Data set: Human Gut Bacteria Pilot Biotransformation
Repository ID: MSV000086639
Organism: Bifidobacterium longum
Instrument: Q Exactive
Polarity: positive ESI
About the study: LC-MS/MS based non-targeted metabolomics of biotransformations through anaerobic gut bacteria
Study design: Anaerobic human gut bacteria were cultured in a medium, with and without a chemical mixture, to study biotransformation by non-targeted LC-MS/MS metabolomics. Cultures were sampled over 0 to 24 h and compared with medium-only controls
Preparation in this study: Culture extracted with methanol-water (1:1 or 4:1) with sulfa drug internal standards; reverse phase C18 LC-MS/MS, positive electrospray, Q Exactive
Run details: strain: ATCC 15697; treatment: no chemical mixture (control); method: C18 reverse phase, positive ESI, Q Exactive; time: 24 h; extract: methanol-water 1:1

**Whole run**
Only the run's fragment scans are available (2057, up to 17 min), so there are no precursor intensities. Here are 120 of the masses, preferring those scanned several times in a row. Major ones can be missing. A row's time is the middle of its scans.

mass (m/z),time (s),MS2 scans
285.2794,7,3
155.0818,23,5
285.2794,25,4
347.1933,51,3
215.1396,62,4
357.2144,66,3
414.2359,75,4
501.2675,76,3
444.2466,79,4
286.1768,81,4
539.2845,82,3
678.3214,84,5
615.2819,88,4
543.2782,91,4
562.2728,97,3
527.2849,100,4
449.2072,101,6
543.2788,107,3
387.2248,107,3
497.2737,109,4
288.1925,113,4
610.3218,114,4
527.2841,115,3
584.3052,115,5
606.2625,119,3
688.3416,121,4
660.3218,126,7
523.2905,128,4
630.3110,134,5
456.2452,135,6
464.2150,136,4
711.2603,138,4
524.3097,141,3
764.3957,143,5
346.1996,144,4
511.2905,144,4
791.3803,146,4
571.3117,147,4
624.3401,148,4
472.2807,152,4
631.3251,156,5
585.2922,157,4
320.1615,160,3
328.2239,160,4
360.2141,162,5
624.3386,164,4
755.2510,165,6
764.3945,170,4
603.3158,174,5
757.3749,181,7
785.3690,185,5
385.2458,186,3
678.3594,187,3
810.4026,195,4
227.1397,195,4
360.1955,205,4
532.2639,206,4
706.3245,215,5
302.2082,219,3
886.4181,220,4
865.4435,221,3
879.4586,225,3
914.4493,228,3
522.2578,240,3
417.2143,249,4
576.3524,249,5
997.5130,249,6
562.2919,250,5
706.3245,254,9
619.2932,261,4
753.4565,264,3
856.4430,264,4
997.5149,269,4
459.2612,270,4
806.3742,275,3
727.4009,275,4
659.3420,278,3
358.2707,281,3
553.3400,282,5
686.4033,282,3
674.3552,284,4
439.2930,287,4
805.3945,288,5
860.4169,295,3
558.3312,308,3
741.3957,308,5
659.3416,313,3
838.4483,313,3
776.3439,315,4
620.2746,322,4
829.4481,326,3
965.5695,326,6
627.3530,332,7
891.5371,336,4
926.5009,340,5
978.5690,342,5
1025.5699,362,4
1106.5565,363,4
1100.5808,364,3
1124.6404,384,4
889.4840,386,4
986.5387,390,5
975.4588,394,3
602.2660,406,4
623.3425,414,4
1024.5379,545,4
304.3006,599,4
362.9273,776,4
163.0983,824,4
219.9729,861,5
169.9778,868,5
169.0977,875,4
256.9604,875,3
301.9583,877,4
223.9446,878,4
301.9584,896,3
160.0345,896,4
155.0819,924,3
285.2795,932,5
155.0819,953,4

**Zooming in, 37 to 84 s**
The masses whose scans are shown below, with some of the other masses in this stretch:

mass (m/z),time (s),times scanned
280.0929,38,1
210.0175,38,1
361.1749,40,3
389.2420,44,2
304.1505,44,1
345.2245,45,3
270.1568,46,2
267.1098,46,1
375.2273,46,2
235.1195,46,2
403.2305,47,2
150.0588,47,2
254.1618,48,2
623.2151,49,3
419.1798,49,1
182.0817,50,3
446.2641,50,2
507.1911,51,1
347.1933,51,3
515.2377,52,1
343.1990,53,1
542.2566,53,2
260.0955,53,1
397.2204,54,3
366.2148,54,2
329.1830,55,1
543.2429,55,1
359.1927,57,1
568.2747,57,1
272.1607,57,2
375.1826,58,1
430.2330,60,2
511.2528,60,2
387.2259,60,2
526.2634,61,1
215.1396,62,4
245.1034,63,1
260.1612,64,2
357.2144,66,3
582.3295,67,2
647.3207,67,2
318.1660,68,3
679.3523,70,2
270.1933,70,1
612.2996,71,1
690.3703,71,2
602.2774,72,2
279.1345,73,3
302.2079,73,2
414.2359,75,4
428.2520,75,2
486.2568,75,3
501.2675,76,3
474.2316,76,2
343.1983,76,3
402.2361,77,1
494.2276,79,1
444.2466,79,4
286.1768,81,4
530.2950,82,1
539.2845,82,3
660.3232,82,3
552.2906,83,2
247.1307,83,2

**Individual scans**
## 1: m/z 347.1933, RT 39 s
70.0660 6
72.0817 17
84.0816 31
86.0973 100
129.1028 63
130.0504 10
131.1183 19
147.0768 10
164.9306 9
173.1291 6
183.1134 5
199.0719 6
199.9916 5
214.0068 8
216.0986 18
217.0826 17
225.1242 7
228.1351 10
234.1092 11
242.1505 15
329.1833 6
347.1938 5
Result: Tentatively Ile-Gln-Ser, CCC(C)C(N)C(=O)NC(CCC(N)=O)C(=O)NC(CO)C(=O)O or a related isomer (C14H26N4O6, [M+H]+). Estimated probability 0.51.
Candidates for C14H26N4O6 [M+H]+, with the chance of each: Ile-Gln-Ser, CCC(C)C(N)C(=O)NC(CCC(N)=O)C(=O)NC(CO)C(=O)O 20%; Leu-Gln-Ser, CC(C)CC(N)C(=O)NC(CCC(N)=O)C(=O)NC(CO)C(=O)O 12%; not listed 68%
Fragment ions: m/z 70.0660 C4H8N+; m/z 72.0817 C4H10N+; m/z 84.0816 C5H10N+; m/z 86.0973 C5H12N+; m/z 129.1028 C6H13N2O+; m/z 130.0504 C5H8NO3+; m/z 131.1183 C6H15N2O+; m/z 147.0768 C5H11N2O3+; m/z 173.1291 C8H17N2O2+; m/z 183.1134 C9H15N2O2+; m/z 199.0719 C8H11N2O4+; m/z 216.0986 C8H14N3O4+; m/z 217.0826 C8H13N2O5+; m/z 225.1242 C11H17N2O3+; m/z 228.1351 C10H18N3O3+; m/z 234.1092 C8H16N3O5+; m/z 242.1505 C11H20N3O3+; m/z 329.1833 C14H25N4O5+; m/z 347.1938 precursor

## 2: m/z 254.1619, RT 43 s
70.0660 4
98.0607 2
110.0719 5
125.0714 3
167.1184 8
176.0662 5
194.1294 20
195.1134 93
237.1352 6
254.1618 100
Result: Tentatively Verpacamide A, NC(N)=NCCCC1NC(=O)C2CCCN2C1=O or a related isomer (C11H19N5O2, [M+H]+). Estimated probability 0.60. Class: Carboxylic acids and derivatives.
Fragment ions: m/z 70.0660 C4H8N+; m/z 110.0719 C5H8N3+; m/z 167.1184 C9H15N2O+; m/z 194.1294 C10H16N3O+; m/z 195.1134 C10H15N2O2+; m/z 237.1352 C11H17N4O2+; m/z 254.1618 precursor

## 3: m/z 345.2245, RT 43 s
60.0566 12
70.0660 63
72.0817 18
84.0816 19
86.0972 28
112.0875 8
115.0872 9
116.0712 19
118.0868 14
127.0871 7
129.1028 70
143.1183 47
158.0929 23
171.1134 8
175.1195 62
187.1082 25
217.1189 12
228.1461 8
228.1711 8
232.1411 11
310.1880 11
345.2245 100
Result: Tentatively Gly-Ile-Arg, CCC(C)C(NC(=O)CN)C(=O)NC(CCCN=C(N)N)C(=O)O or a related isomer (C14H28N6O4, [M+H]+). Estimated probability 0.51. Class: Polypeptides.
Fragment ions: m/z 70.0660 C4H8N+; m/z 72.0817 C4H10N+; m/z 84.0816 C5H10N+; m/z 86.0972 C5H12N+; m/z 112.0875 C5H10N3+; m/z 115.0872 C5H11N2O+; m/z 116.0712 C5H10NO2+; m/z 118.0868 C5H12NO2+; m/z 127.0871 C6H11N2O+; m/z 129.1028 C6H13N2O+; m/z 143.1183 C7H15N2O+; m/z 158.0929 C6H12N3O2+; m/z 171.1134 C8H15N2O2+; m/z 175.1195 C6H15N4O2+; m/z 187.1082 C8H15N2O3+; m/z 217.1189 C9H17N2O4+; m/z 228.1461 C9H18N5O2+; m/z 228.1711 C11H22N3O2+; m/z 232.1411 C8H18N5O3+; m/z 310.1880 C14H24N5O3+; m/z 345.2245 precursor

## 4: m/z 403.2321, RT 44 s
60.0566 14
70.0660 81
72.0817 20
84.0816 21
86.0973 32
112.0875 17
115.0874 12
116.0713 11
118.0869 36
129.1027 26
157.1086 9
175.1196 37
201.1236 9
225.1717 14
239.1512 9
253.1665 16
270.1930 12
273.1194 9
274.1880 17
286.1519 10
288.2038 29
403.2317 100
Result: Ion C16H31N6O6+, likely [M+H]+ of C16H30N6O6; structure open. Estimated probability 0.70.
Candidates for C16H30N6O6 [M+H]+, with the chance of each: Asp-Ile-Arg, CCC(C)C(NC(=O)C(N)CC(=O)O)C(=O)NC(CCCN=C(N)N)C(=O)O 21%; aspartylleucylarginine, CC(C)CC(NC(=O)C(N)CC(=O)O)C(=O)NC(CCCN=C(N)N)C(=O)O 9%; leucylaspartylarginine, CC(C)CC(N)C(=O)NC(CC(=O)O)C(=O)NC(CCCN=C(N)N)C(=O)O 5%; isoleucylaspartylarginine, CCC(C)C(N)C(=O)NC(CC(=O)O)C(=O)NC(CCCN=C(N)N)C(=O)O 5%; not listed 60%
Fragment ions: m/z 70.0660 C4H8N+; m/z 72.0817 C4H10N+; m/z 84.0816 C5H10N+; m/z 86.0973 C5H12N+; m/z 112.0875 C5H10N3+; m/z 115.0874 C5H11N2O+; m/z 116.0713 C5H10NO2+; m/z 118.0869 C5H12NO2+; m/z 129.1027 C6H13N2O+; m/z 157.1086 C6H13N4O+; m/z 175.1196 C6H15N4O2+; m/z 201.1236 C9H17N2O3+; m/z 225.1717 C11H21N4O+; m/z 239.1512 C11H19N4O2+; m/z 270.1930 C12H24N5O2+; m/z 273.1194 C10H17N4O5+; m/z 274.1880 C11H24N5O3+; m/z 286.1519 C11H20N5O4+; m/z 288.2038 C12H26N5O3+; m/z 403.2317 precursor

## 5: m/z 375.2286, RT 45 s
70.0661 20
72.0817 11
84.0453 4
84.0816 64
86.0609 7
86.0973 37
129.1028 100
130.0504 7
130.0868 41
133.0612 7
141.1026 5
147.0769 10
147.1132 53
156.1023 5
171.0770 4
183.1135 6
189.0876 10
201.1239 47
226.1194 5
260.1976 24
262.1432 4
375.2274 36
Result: Tentative formulas, best first: C21H31N2O4+ 0.90. The first would be C21H30N2O4 as [M+H]+. Assuming C21H31N2O4+: assigned product ions: 201.1239 C9H17N2O3+, 189.0876 C7H13N2O4+, 183.1135 C9H15N2O2+, 156.1023 C8H14NO2+, 147.1132 C6H15N2O2+, 147.0769 C5H11N2O3+, 141.1026 C7H13N2O+, 133.0612 C4H9N2O3+, 130.0868 C6H12NO2+, 130.0504 C5H8NO3+, 129.1028 C6H13N2O+, 86.0973 C5H12N+, 86.0609 C4H8NO+, 84.0816 C5H10N+, 84.0453 C4H6NO+, 72.0817 C4H10N+, 70.0661 C4H8N+.

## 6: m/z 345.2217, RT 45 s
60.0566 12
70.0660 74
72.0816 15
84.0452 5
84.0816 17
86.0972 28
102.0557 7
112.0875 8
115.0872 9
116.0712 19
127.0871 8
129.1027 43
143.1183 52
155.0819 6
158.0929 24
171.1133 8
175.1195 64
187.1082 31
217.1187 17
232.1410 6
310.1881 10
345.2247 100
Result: Fragments with one fitting formula: 171.1133 C8H15N2O2+, 155.0819 C7H11N2O2+, 143.1183 C7H15N2O+, 129.1027 C6H13N2O+, 127.0871 C6H11N2O+, 116.0712 C5H10NO2+, 115.0872 C5H11N2O+, 112.0875 C5H10N3+, 102.0557 C4H8NO2+, 86.0972 C5H12N+, 84.0816 C5H10N+, 84.0452 C4H6NO+, 72.0816 C4H10N+, 70.0660 C4H8N+. Often a marker: 86.0972 (leucine or isoleucine immonium), 84.0816 (lysine or pipecolate immonium), 70.0660 (proline immonium); isomers are possible.

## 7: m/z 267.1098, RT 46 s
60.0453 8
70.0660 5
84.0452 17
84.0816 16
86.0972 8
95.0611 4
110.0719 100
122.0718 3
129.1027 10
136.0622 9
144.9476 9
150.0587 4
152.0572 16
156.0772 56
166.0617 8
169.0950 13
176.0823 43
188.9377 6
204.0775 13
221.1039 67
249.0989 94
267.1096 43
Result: Tentatively O=C1CCC(C(=O)NC(Cc2cnc[nH]2)C(=O)O)N1 or a related isomer (C11H14N4O4, [M+H]+). Estimated probability 0.59.
Fragment ions: m/z 60.0453 C2H6NO+; m/z 70.0660 C4H8N+; m/z 84.0452 C4H6NO+; m/z 84.0816 C5H10N+; m/z 86.0972 C5H12N+; m/z 110.0719 C5H8N3+; m/z 156.0772 C6H10N3O2+; m/z 166.0617 C7H8N3O2+; m/z 176.0823 C9H10N3O+; m/z 204.0775 C10H10N3O2+; m/z 221.1039 C10H13N4O2+; m/z 249.0989 C11H13N4O3+; m/z 267.1096 precursor

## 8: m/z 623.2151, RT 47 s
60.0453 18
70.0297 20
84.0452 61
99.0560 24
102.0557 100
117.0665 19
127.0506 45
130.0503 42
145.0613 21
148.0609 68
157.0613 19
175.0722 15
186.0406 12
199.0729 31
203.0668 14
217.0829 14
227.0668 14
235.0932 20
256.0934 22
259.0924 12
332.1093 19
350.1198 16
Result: Fragments with one fitting formula: 157.0613 C6H9N2O3+, 145.0613 C5H9N2O3+, 130.0503 C5H8NO3+, 127.0506 C5H7N2O2+, 117.0665 C4H9N2O2+, 102.0557 C4H8NO2+, 99.0560 C4H7N2O+, 84.0452 C4H6NO+. Often a marker: 84.0452 (glutamate or glutamine fragment); isomers are possible.

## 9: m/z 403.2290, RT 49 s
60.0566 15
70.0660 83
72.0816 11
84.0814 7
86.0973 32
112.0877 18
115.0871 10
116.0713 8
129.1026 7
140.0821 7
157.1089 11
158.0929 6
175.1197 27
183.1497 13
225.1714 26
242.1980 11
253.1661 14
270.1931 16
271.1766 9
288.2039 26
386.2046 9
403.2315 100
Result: Tentatively Arg-Ile-Asp, CCC(C)C(NC(=O)C(N)CCCN=C(N)N)C(=O)NC(CC(=O)O)C(=O)O or a related isomer (C16H30N6O6, [M+H]+). Estimated probability 0.52. Class: Polypeptides.
Candidates for C16H30N6O6 [M+H]+, with the chance of each: Arg-Ile-Asp, CCC(C)C(NC(=O)C(N)CCCN=C(N)N)C(=O)NC(CC(=O)O)C(=O)O 27%; Arg-Leu-Asp, CC(C)CC(NC(=O)C(N)CCCN=C(N)N)C(=O)NC(CC(=O)O)C(=O)O 6%; not listed 67%
Fragment ions: m/z 70.0660 C4H8N+; m/z 72.0816 C4H10N+; m/z 84.0814 C5H10N+; m/z 86.0973 C5H12N+; m/z 112.0877 C5H10N3+; m/z 115.0871 C5H11N2O+; m/z 116.0713 C5H10NO2+; m/z 129.1026 C6H13N2O+; m/z 140.0821 C6H10N3O+; m/z 157.1089 C6H13N4O+; m/z 158.0929 C6H12N3O2+; m/z 175.1197 C6H15N4O2+; m/z 183.1497 C10H19N2O+; m/z 225.1714 C11H21N4O+; m/z 242.1980 C11H24N5O+; m/z 270.1931 C12H24N5O2+; m/z 271.1766 C12H23N4O3+; m/z 288.2039 C12H26N5O3+; m/z 386.2046 C16H28N5O6+; m/z 403.2315 precursor

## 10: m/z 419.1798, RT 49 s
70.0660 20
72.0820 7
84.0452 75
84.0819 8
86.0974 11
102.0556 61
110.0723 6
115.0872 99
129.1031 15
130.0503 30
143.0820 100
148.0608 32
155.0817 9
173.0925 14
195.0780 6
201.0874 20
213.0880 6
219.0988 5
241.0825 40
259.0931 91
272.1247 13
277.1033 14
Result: Fragments with one fitting formula: 173.0925 C7H13N2O3+, 143.0820 C6H11N2O2+, 130.0503 C5H8NO3+, 129.1031 C6H13N2O+, 115.0872 C5H11N2O+, 102.0556 C4H8NO2+, 86.0974 C5H12N+, 84.0452 C4H6NO+. Often a marker: 84.0452 (glutamate or glutamine fragment); isomers are possible.

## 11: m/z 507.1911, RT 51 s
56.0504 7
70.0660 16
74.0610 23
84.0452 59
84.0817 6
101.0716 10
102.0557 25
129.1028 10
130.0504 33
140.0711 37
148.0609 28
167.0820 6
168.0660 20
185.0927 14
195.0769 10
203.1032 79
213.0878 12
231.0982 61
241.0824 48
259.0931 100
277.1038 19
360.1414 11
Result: Fragments with one fitting formula: 168.0660 C8H10NO3+, 167.0820 C8H11N2O2+, 140.0711 C7H10NO2+, 130.0504 C5H8NO3+, 129.1028 C6H13N2O+, 102.0557 C4H8NO2+, 101.0716 C4H9N2O+, 84.0817 C5H10N+, 84.0452 C4H6NO+, 74.0610 C3H8NO+, 70.0660 C4H8N+. Often a marker: 84.0452 (glutamate or glutamine fragment), 70.0660 (proline immonium); isomers are possible. Tentative formulas, best first: C24H32N2O8P+ 0.10.

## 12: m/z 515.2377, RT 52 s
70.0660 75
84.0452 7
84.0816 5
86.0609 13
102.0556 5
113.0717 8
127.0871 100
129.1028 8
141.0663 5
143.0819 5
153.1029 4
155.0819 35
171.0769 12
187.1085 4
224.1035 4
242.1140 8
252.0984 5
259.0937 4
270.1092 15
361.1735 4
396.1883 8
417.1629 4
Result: Fragments with one fitting formula: 171.0769 C7H11N2O3+, 155.0819 C7H11N2O2+, 143.0819 C6H11N2O2+, 129.1028 C6H13N2O+, 127.0871 C6H11N2O+, 113.0717 C5H9N2O+, 102.0556 C4H8NO2+, 86.0609 C4H8NO+, 84.0452 C4H6NO+, 70.0660 C4H8N+. Often a marker: 70.0660 (proline immonium); isomers are possible.

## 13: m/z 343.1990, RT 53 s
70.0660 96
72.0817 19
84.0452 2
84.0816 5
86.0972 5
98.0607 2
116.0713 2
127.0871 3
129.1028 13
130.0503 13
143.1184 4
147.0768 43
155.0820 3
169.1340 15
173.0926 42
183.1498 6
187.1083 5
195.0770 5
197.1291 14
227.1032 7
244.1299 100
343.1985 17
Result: Tentatively Val-Pro-Gln, CC(C)C(N)C(=O)N1CCCC1C(=O)NC(CCC(N)=O)C(=O)O or a related isomer (C15H26N4O5, [M+H]+). Estimated probability 0.69. Class: Carboxylic acids and derivatives.
Fragment ions: m/z 70.0660 C4H8N+; m/z 72.0817 C4H10N+; m/z 84.0816 C5H10N+; m/z 86.0972 C5H12N+; m/z 129.1028 C6H13N2O+; m/z 130.0503 C5H8NO3+; m/z 147.0768 C5H11N2O3+; m/z 169.1340 C9H17N2O+; m/z 173.0926 C7H13N2O3+; m/z 183.1498 C10H19N2O+; m/z 187.1083 C8H15N2O3+; m/z 195.0770 C9H11N2O3+; m/z 197.1291 C10H17N2O2+; m/z 227.1032 C10H15N2O4+; m/z 244.1299 C10H18N3O4+; m/z 343.1985 precursor

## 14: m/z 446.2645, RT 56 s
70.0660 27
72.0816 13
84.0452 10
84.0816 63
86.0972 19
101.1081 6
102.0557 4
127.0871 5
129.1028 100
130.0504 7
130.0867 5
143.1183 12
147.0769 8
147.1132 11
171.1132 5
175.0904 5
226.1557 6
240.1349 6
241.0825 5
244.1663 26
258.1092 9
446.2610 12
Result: Ion C19H36N5O7+, likely [M+H]+ of C19H35N5O7; structure open. Estimated probability 0.87.
Fragment ions: m/z 70.0660 C4H8N+; m/z 72.0816 C4H10N+; m/z 84.0452 C4H6NO+; m/z 84.0816 C5H10N+; m/z 86.0972 C5H12N+; m/z 101.1081 C5H13N2+; m/z 127.0871 C6H11N2O+; m/z 129.1028 C6H13N2O+; m/z 130.0504 C5H8NO3+; m/z 130.0867 C6H12NO2+; m/z 143.1183 C7H15N2O+; m/z 147.0769 C5H11N2O3+; m/z 147.1132 C6H15N2O2+; m/z 171.1132 C8H15N2O2+; m/z 226.1557 C11H20N3O2+; m/z 240.1349 C11H18N3O3+; m/z 241.0825 C10H13N2O5+; m/z 244.1663 C11H22N3O3+; m/z 258.1092 C10H16N3O5+; m/z 446.2610 precursor

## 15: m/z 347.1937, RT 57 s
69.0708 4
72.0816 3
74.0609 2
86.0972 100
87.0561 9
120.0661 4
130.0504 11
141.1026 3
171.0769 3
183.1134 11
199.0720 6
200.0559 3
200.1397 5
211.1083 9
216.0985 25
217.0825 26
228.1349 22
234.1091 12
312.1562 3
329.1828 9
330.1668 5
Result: Tentatively Ile-Asn-Thr, CCC(C)C(N)C(=O)NC(CC(N)=O)C(=O)NC(C(=O)O)C(C)O or a related isomer (C14H26N4O6, [M+H]+). Estimated probability 0.52. Class: Polypeptides.
Candidates for C14H26N4O6 [M+H]+, with the chance of each: Ile-Asn-Thr, CCC(C)C(N)C(=O)NC(CC(N)=O)C(=O)NC(C(=O)O)C(C)O 42%; Leu-Asn-Thr, CC(C)CC(N)C(=O)NC(CC(N)=O)C(=O)NC(C(=O)O)C(C)O 7%; not listed 51%
Fragment ions: m/z 69.0708 C5H9+; m/z 86.0972 C5H12N+; m/z 87.0561 C3H7N2O+; m/z 120.0661 C4H10NO3+; m/z 130.0504 C5H8NO3+; m/z 183.1134 C9H15N2O2+; m/z 199.0720 C8H11N2O4+; m/z 200.1397 C9H18N3O2+; m/z 211.1083 C10H15N2O3+; m/z 216.0985 C8H14N3O4+; m/z 217.0825 C8H13N2O5+; m/z 228.1349 C10H18N3O3+; m/z 234.1091 C8H16N3O5+; m/z 329.1828 C14H25N4O5+; m/z 330.1668 C14H24N3O6+

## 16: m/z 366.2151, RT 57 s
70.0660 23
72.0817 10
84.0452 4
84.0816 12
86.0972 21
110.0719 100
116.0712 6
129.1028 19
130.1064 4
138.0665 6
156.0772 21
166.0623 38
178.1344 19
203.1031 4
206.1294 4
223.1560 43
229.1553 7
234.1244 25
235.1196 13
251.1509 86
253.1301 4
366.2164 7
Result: Tentatively CC(C)CC(N)C(=O)NC(Cc1cnc[nH]1)C(=O)N1CCCC1C(=O)O or a related isomer (C17H27N5O4, [M+H]+). Estimated probability 0.53.
Candidates for C17H27N5O4 [M+H]+, with the chance of each: CC(C)CC(N)C(=O)NC(Cc1cnc[nH]1)C(=O)N1CCCC1C(=O)O 39%; CCC(C)C(N)C(=O)NC(Cc1cnc[nH]1)C(=O)N1CCCC1C(=O)O 17%; not listed 44%
Fragment ions: m/z 70.0660 C4H8N+; m/z 72.0817 C4H10N+; m/z 84.0452 C4H6NO+; m/z 84.0816 C5H10N+; m/z 86.0972 C5H12N+; m/z 110.0719 C5H8N3+; m/z 116.0712 C5H10NO2+; m/z 129.1028 C6H13N2O+; m/z 138.0665 C6H8N3O+; m/z 156.0772 C6H10N3O2+; m/z 166.0623 C7H8N3O2+; m/z 178.1344 C10H16N3+; m/z 223.1560 C11H19N4O+; m/z 229.1553 C11H21N2O3+; m/z 234.1244 C12H16N3O2+; m/z 235.1196 C11H15N4O2+; m/z 251.1509 C12H19N4O2+; m/z 366.2164 precursor

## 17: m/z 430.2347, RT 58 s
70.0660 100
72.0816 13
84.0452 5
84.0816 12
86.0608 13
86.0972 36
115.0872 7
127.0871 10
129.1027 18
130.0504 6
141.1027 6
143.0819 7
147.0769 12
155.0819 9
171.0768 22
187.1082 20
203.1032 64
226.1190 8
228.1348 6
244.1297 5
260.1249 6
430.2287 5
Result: Tentative formulas, best first: C23H32N3O5+ 0.69. The first would be C23H31N3O5 as [M+H]+. Assuming C23H32N3O5+: assigned ions: 260.1249 C10H18N3O5+, 244.1297 C10H18N3O4+, 228.1348 C10H18N3O3+, 226.1190 C10H16N3O3+, 203.1032 C8H15N2O4+, 187.1082 C8H15N2O3+, 171.0768 C7H11N2O3+, 155.0819 C7H11N2O2+, 147.0769 C5H11N2O3+, 143.0819 C6H11N2O2+, 141.1027 C7H13N2O+, 130.0504 C5H8NO3+, 129.1027 C6H13N2O+, 127.0871 C6H11N2O+, 115.0872 C5H11N2O+, 86.0972 C5H12N+, 86.0608 C4H8NO+, 84.0816 C5H10N+, 84.0452 C4H6NO+, 72.0816 C4H10N+, 70.0660 C4H8N+.

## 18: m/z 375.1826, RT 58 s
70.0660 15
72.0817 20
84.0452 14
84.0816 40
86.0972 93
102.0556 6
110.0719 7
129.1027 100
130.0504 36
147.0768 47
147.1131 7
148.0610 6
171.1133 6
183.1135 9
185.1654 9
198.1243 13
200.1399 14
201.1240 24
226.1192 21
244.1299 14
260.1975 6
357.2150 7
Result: Fragments with one fitting formula: 171.1133 C8H15N2O2+, 148.0610 C5H10NO4+, 147.1131 C6H15N2O2+, 147.0768 C5H11N2O3+, 130.0504 C5H8NO3+, 129.1027 C6H13N2O+, 110.0719 C5H8N3+, 102.0556 C4H8NO2+, 86.0972 C5H12N+, 84.0816 C5H10N+, 84.0452 C4H6NO+, 72.0817 C4H10N+, 70.0660 C4H8N+. Often a marker: 86.0972 (leucine or isoleucine immonium), 84.0816 (lysine or pipecolate immonium); isomers are possible.

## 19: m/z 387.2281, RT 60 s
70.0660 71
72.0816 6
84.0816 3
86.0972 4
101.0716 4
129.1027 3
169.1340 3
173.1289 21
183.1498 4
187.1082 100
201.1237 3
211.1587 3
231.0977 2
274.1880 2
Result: Fragments with one fitting formula: 173.1289 C8H17N2O2+, 72.0816 C4H10N+, 70.0660 C4H8N+. Often a marker: 70.0660 (proline immonium); isomers are possible. Tentative formulas, best first: C22H31N2O4+ 0.22.

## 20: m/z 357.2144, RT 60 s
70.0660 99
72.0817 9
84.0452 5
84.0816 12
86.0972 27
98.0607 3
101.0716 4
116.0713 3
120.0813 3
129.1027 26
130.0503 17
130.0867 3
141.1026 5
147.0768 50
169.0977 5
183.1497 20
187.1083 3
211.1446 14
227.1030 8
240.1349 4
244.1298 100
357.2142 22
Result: Ion C16H29N4O5+, likely [M+H]+ of C16H28N4O5; structure open. Estimated probability 0.99.
Candidates for C16H28N4O5 [M+H]+, with the chance of each: Leu-Pro-Gln, CC(C)CC(N)C(=O)N1CCCC1C(=O)NC(CCC(N)=O)C(=O)O 24%; Ile-Pro-Gln, CCC(C)C(N)C(=O)N1CCCC1C(=O)NC(CCC(N)=O)C(=O)O 15%; not listed 61%
Fragment ions: m/z 70.0660 C4H8N+; m/z 72.0817 C4H10N+; m/z 84.0452 C4H6NO+; m/z 84.0816 C5H10N+; m/z 86.0972 C5H12N+; m/z 129.1027 C6H13N2O+; m/z 130.0503 C5H8NO3+; m/z 141.1026 C7H13N2O+; m/z 147.0768 C5H11N2O3+; m/z 169.0977 C8H13N2O2+; m/z 183.1497 C10H19N2O+; m/z 211.1446 C11H19N2O2+; m/z 227.1030 C10H15N2O4+; m/z 244.1298 C10H18N3O4+; m/z 357.2142 precursor

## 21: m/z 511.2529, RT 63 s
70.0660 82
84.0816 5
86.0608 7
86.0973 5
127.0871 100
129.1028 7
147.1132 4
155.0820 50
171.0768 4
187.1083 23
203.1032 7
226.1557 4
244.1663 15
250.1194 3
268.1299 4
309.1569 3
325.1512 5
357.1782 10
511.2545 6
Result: Tentatively CC(NC(=O)C1CCCN1C(=O)CNC(=O)C1CC(O)CN1C(=O)C1CCCN1C(=O)CN)C(=O)O or a related isomer (C22H34N6O8, [M+H]+). Estimated probability 0.64.
Fragment ions: m/z 70.0660 C4H8N+; m/z 84.0816 C5H10N+; m/z 86.0608 C4H8NO+; m/z 86.0973 C5H12N+; m/z 127.0871 C6H11N2O+; m/z 129.1028 C6H13N2O+; m/z 155.0820 C7H11N2O2+; m/z 187.1083 C8H15N2O3+; m/z 203.1032 C8H15N2O4+; m/z 244.1663 C11H22N3O3+; m/z 268.1299 C12H18N3O4+; m/z 325.1512 C14H21N4O5+; m/z 357.1782 C15H25N4O6+; m/z 511.2545 precursor

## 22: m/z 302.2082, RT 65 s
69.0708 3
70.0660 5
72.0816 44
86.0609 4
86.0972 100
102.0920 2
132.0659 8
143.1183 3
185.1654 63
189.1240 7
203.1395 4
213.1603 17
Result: Tentatively Ile-Val-Ala, CCC(C)C(N)C(=O)NC(C(=O)NC(C)C(=O)O)C(C)C or a related isomer (C14H27N3O4, [M+H]+). Estimated probability 0.51. Class: Polypeptides.
Candidates for C14H27N3O4 [M+H]+, with the chance of each: Ile-Val-Ala, CCC(C)C(N)C(=O)NC(C(=O)NC(C)C(=O)O)C(C)C 24%; Val-Ile-Ala, CCC(C)C(NC(=O)C(N)C(C)C)C(=O)NC(C)C(=O)O 4%; Leu-Val-Ala, CC(C)CC(N)C(=O)NC(C(=O)NC(C)C(=O)O)C(C)C 3%; not listed 69%
Fragment ions: m/z 70.0660 C4H8N+; m/z 72.0816 C4H10N+; m/z 86.0609 C4H8NO+; m/z 86.0972 C5H12N+; m/z 132.0659 C5H10NO3+; m/z 185.1654 C10H21N2O+; m/z 189.1240 C8H17N2O3+; m/z 213.1603 C11H21N2O2+

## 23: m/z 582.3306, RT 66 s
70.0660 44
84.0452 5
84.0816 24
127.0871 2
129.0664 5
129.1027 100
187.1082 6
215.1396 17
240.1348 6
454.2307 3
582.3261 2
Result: Fragments with one fitting formula: 129.1027 C6H13N2O+, 129.0664 C5H9N2O2+, 84.0816 C5H10N+, 84.0452 C4H6NO+, 70.0660 C4H8N+. Often a marker: 84.0816 (lysine or pipecolate immonium), 70.0660 (proline immonium); isomers are possible. Tentative formulas, best first: C31H44N5O6+ 0.17.

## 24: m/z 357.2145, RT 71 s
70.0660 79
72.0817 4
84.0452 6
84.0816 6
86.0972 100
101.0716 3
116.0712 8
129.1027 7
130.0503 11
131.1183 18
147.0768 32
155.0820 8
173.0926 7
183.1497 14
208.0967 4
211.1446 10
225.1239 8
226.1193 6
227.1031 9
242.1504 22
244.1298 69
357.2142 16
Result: Ion C16H29N4O5+, likely [M+H]+ of C16H28N4O5; structure open. Estimated probability 0.98.
Candidates for C16H28N4O5 [M+H]+, with the chance of each: Leu-Pro-Gln, CC(C)CC(N)C(=O)N1CCCC1C(=O)NC(CCC(N)=O)C(=O)O 15%; Ile-Pro-Gln, CCC(C)C(N)C(=O)N1CCCC1C(=O)NC(CCC(N)=O)C(=O)O 12%; not listed 73%
Fragment ions: m/z 70.0660 C4H8N+; m/z 84.0452 C4H6NO+; m/z 84.0816 C5H10N+; m/z 86.0972 C5H12N+; m/z 116.0712 C5H10NO2+; m/z 129.1027 C6H13N2O+; m/z 130.0503 C5H8NO3+; m/z 131.1183 C6H15N2O+; m/z 147.0768 C5H11N2O3+; m/z 155.0820 C7H11N2O2+; m/z 173.0926 C7H13N2O3+; m/z 183.1497 C10H19N2O+; m/z 211.1446 C11H19N2O2+; m/z 225.1239 C11H17N2O3+; m/z 226.1193 C10H16N3O3+; m/z 227.1031 C10H15N2O4+; m/z 242.1504 C11H20N3O3+; m/z 244.1298 C10H18N3O4+; m/z 357.2142 precursor

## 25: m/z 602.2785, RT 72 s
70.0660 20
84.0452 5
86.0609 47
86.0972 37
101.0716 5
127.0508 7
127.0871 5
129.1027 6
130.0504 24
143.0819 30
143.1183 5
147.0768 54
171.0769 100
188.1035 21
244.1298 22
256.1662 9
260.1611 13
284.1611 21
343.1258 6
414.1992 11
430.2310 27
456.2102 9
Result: Fragments with one fitting formula: 171.0769 C7H11N2O3+, 147.0768 C5H11N2O3+, 143.1183 C7H15N2O+, 143.0819 C6H11N2O2+, 130.0504 C5H8NO3+, 129.1027 C6H13N2O+, 127.0508 C5H7N2O2+, 101.0716 C4H9N2O+, 86.0972 C5H12N+, 86.0609 C4H8NO+, 70.0660 C4H8N+. Often a marker: 86.0972 (leucine or isoleucine immonium), 70.0660 (proline immonium); isomers are possible.

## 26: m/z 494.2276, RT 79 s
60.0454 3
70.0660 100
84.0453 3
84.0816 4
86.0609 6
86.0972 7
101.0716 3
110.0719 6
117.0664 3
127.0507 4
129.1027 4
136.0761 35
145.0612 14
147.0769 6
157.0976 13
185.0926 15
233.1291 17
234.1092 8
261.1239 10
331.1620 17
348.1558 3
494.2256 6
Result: Likely CC(NC(=O)CNC(=O)C(CO)NC(=O)C1CCCN1C(=O)C(N)Cc1ccc(O)cc1)C(=O)O or a close isomer (C22H31N5O8, [M+H]+). Estimated probability 0.73.
Fragment ions: m/z 70.0660 C4H8N+; m/z 84.0816 C5H10N+; m/z 86.0609 C4H8NO+; m/z 86.0972 C5H12N+; m/z 110.0719 C5H8N3+; m/z 129.1027 C6H13N2O+; m/z 136.0761 C8H10NO+; m/z 145.0612 C5H9N2O3+; m/z 147.0769 C5H11N2O3+; m/z 157.0976 C7H13N2O2+; m/z 185.0926 C8H13N2O3+; m/z 233.1291 C13H17N2O2+; m/z 234.1092 C8H16N3O5+; m/z 261.1239 C14H17N2O3+; m/z 331.1620 C13H23N4O6+; m/z 494.2256 precursor

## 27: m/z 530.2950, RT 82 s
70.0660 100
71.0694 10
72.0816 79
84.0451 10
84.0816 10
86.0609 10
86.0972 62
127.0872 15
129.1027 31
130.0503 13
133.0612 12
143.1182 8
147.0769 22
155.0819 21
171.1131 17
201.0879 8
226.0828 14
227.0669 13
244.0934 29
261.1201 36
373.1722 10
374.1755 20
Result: Tentatively CCC(C)C(N)C(=O)NCC(=O)NC(C(=O)NC(CC(N)=O)C(=O)NC(CCC(N)=O)C(=O)O)C(C)C or a related isomer (C22H39N7O8, [M+H]+). Estimated probability 0.51. Class: Polypeptides.
Candidates for C22H39N7O8 [M+H]+, with the chance of each: CCC(C)C(N)C(=O)NCC(=O)NC(C(=O)NC(CC(N)=O)C(=O)NC(CCC(N)=O)C(=O)O)C(C)C 31%; not listed 69%
Fragment ions: m/z 70.0660 C4H8N+; m/z 72.0816 C4H10N+; m/z 84.0451 C4H6NO+; m/z 84.0816 C5H10N+; m/z 86.0609 C4H8NO+; m/z 86.0972 C5H12N+; m/z 127.0872 C6H11N2O+; m/z 129.1027 C6H13N2O+; m/z 130.0503 C5H8NO3+; m/z 133.0612 C4H9N2O3+; m/z 143.1182 C7H15N2O+; m/z 147.0769 C5H11N2O3+; m/z 155.0819 C7H11N2O2+; m/z 171.1131 C8H15N2O2+; m/z 201.0879 C8H13N2O4+; m/z 226.0828 C9H12N3O4+; m/z 227.0669 C9H11N2O5+; m/z 244.0934 C9H14N3O5+; m/z 261.1201 C9H17N4O5+

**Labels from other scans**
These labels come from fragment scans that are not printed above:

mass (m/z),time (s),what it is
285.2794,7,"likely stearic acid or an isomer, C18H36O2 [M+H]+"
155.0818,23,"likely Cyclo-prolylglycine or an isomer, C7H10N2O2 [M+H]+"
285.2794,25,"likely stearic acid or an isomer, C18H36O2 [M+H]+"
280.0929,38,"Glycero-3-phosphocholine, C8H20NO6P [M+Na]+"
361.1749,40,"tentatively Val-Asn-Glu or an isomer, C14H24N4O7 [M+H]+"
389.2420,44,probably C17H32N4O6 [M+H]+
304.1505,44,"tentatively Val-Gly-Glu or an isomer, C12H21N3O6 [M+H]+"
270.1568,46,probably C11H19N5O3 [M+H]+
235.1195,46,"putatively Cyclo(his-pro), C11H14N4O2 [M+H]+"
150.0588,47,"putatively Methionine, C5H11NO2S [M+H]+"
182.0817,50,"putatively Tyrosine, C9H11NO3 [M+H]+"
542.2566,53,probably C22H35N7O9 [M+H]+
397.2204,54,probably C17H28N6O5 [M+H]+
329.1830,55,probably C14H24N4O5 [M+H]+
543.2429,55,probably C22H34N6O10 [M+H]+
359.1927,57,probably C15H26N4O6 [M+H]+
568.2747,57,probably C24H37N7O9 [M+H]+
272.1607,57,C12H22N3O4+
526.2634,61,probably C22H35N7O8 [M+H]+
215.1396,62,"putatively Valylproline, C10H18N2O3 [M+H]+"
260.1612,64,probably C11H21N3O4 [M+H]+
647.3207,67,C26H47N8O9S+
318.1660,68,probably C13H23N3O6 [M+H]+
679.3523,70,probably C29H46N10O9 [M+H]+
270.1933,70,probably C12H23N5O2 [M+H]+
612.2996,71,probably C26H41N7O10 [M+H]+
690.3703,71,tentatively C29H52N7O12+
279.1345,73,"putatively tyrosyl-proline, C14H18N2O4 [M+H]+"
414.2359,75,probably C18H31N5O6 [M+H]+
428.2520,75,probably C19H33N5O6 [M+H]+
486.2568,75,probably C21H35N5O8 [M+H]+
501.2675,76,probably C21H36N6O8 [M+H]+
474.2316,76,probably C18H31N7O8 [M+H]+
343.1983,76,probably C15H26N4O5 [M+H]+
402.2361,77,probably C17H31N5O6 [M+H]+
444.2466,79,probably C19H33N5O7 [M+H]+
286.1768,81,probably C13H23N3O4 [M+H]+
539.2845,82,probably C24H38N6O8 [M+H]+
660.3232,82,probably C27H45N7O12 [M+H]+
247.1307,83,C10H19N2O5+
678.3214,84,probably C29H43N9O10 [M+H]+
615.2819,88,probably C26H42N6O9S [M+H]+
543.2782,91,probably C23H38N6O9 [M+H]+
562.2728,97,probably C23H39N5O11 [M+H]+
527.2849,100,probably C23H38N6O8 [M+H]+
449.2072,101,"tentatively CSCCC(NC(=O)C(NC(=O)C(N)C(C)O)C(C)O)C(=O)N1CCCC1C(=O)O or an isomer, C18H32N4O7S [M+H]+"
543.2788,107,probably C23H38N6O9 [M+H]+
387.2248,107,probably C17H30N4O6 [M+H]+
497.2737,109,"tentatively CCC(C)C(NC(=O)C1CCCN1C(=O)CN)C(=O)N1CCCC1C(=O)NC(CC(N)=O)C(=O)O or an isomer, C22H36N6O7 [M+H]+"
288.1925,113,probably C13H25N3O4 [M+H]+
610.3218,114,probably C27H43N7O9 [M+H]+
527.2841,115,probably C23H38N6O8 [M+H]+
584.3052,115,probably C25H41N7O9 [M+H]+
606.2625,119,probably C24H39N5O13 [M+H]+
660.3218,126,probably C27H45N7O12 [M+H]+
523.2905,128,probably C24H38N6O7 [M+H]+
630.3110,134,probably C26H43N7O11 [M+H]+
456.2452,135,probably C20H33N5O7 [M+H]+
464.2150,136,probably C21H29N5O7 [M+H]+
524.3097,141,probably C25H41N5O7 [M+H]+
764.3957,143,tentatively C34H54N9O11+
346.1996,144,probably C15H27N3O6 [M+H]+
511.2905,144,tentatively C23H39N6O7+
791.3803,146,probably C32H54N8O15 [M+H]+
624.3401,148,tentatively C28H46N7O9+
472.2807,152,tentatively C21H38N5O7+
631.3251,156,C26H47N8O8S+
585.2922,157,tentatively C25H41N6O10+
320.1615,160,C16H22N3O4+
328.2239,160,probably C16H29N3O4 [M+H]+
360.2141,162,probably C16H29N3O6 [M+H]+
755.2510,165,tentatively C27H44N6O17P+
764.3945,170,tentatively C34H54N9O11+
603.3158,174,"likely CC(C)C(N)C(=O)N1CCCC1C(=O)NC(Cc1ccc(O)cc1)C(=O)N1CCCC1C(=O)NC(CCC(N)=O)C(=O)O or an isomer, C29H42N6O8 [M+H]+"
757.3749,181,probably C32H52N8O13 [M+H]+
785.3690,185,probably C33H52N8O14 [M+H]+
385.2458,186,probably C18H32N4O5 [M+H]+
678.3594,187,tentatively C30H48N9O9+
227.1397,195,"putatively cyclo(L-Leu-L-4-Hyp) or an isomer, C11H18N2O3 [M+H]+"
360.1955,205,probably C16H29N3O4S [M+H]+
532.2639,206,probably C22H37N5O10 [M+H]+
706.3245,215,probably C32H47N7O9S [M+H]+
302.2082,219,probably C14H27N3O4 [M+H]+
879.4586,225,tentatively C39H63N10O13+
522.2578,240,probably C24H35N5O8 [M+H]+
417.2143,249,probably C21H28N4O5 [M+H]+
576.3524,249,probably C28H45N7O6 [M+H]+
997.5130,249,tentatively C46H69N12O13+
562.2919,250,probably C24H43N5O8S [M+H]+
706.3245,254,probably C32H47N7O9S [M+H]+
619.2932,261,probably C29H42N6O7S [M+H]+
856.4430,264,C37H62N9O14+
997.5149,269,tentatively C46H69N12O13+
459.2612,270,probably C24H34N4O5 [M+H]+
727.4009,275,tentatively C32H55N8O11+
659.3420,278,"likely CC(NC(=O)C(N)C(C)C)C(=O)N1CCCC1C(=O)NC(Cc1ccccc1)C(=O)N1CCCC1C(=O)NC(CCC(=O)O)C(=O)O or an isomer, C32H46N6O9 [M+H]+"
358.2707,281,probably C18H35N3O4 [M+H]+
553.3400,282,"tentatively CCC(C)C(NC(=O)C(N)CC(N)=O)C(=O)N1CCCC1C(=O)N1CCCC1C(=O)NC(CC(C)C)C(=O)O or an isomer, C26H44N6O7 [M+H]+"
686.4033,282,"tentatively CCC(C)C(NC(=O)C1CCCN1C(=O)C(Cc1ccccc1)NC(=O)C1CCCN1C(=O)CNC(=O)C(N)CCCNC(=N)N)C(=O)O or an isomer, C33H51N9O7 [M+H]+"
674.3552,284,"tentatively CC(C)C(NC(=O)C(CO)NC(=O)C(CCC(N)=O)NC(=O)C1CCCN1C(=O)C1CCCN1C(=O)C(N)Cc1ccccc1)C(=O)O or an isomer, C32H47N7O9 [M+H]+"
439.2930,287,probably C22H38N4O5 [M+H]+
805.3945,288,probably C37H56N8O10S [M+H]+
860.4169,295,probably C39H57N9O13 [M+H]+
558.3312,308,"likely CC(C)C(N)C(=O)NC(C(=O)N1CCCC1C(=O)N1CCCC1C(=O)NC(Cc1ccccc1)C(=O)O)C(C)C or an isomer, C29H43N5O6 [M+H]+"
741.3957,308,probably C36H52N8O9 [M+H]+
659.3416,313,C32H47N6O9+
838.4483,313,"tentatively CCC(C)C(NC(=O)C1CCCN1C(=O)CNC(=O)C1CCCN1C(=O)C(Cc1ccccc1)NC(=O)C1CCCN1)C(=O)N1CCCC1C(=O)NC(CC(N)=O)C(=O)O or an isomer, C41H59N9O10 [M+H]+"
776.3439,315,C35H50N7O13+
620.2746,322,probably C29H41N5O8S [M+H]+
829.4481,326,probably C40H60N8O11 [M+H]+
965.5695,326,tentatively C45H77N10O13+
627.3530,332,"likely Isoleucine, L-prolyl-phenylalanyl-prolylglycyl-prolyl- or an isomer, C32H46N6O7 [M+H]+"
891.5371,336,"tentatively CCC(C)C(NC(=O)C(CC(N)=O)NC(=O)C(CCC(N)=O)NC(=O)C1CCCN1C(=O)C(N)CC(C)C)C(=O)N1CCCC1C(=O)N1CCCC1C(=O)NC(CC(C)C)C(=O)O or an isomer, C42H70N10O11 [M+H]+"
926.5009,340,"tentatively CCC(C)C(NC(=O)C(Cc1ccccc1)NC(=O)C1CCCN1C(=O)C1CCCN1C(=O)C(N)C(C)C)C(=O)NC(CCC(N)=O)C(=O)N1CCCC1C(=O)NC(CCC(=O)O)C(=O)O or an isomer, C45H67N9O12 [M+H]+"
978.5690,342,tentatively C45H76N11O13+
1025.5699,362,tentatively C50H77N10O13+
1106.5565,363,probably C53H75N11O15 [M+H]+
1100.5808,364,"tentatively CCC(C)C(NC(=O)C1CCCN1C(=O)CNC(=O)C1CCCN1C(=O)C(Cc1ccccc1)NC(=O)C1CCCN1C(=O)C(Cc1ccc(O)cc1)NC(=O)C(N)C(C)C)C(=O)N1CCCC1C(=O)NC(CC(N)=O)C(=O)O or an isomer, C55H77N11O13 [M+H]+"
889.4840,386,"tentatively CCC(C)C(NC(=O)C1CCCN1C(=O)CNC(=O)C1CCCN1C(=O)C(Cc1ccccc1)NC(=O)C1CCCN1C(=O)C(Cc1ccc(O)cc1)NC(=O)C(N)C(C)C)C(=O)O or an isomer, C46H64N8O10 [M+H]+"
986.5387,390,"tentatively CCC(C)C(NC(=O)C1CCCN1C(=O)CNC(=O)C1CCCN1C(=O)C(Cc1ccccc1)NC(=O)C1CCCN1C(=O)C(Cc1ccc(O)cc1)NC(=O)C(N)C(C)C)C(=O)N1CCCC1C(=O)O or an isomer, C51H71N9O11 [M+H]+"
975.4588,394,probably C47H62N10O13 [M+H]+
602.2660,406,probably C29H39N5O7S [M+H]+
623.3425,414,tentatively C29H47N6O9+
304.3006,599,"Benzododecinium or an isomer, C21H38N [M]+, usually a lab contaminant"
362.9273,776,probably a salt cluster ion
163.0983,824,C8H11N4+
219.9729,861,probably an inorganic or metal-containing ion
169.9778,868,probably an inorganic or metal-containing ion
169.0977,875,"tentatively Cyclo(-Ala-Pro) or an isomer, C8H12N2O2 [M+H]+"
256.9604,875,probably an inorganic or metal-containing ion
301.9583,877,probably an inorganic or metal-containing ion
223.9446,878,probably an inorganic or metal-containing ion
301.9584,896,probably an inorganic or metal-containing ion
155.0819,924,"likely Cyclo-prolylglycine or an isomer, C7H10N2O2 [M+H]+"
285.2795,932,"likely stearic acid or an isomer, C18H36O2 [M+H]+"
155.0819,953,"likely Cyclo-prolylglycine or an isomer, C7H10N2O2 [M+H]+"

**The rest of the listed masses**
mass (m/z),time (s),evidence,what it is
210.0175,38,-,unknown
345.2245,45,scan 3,"tentatively Gly-Ile-Arg or an isomer, C14H28N6O4 [M+H]+"
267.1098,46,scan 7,"tentatively O=C1CCC(C(=O)NC(Cc2cnc[nH]2)C(=O)O)N1 or an isomer, C11H14N4O4 [M+H]+"
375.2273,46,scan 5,unknown
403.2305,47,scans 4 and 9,"tentatively Arg-Ile-Asp or an isomer, C16H30N6O6 [M+H]+"
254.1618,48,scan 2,"tentatively Verpacamide A or an isomer, C11H19N5O2 [M+H]+"
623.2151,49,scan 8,unknown
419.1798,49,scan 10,unknown
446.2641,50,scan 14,probably C19H35N5O7 [M+H]+
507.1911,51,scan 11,unknown
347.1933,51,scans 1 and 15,"tentatively Ile-Gln-Ser or an isomer, C14H26N4O6 [M+H]+"
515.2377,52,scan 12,unknown
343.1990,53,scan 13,"tentatively Val-Pro-Gln or an isomer, C15H26N4O5 [M+H]+"
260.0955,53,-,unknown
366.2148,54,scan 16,"tentatively CC(C)CC(N)C(=O)NC(Cc1cnc[nH]1)C(=O)N1CCCC1C(=O)O or an isomer, C17H27N5O4 [M+H]+"
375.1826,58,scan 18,unknown
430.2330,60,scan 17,unknown
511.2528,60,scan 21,"tentatively CC(NC(=O)C1CCCN1C(=O)CNC(=O)C1CC(O)CN1C(=O)C1CCCN1C(=O)CN)C(=O)O or an isomer, C22H34N6O8 [M+H]+"
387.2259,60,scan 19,unknown
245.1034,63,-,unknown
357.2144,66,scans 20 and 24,probably C16H28N4O5 [M+H]+
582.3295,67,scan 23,unknown
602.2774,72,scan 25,unknown
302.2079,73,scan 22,"tentatively Ile-Val-Ala or an isomer, C14H27N3O4 [M+H]+"
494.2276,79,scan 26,"likely CC(NC(=O)CNC(=O)C(CO)NC(=O)C1CCCN1C(=O)C(N)Cc1ccc(O)cc1)C(=O)O or an isomer, C22H31N5O8 [M+H]+"
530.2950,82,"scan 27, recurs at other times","tentatively CCC(C)C(N)C(=O)NCC(=O)NC(C(=O)NC(CC(N)=O)C(=O)NC(CCC(N)=O)C(=O)O)C(C)C or an isomer, C22H39N7O8 [M+H]+ (perhaps background, or a peak's tail)"
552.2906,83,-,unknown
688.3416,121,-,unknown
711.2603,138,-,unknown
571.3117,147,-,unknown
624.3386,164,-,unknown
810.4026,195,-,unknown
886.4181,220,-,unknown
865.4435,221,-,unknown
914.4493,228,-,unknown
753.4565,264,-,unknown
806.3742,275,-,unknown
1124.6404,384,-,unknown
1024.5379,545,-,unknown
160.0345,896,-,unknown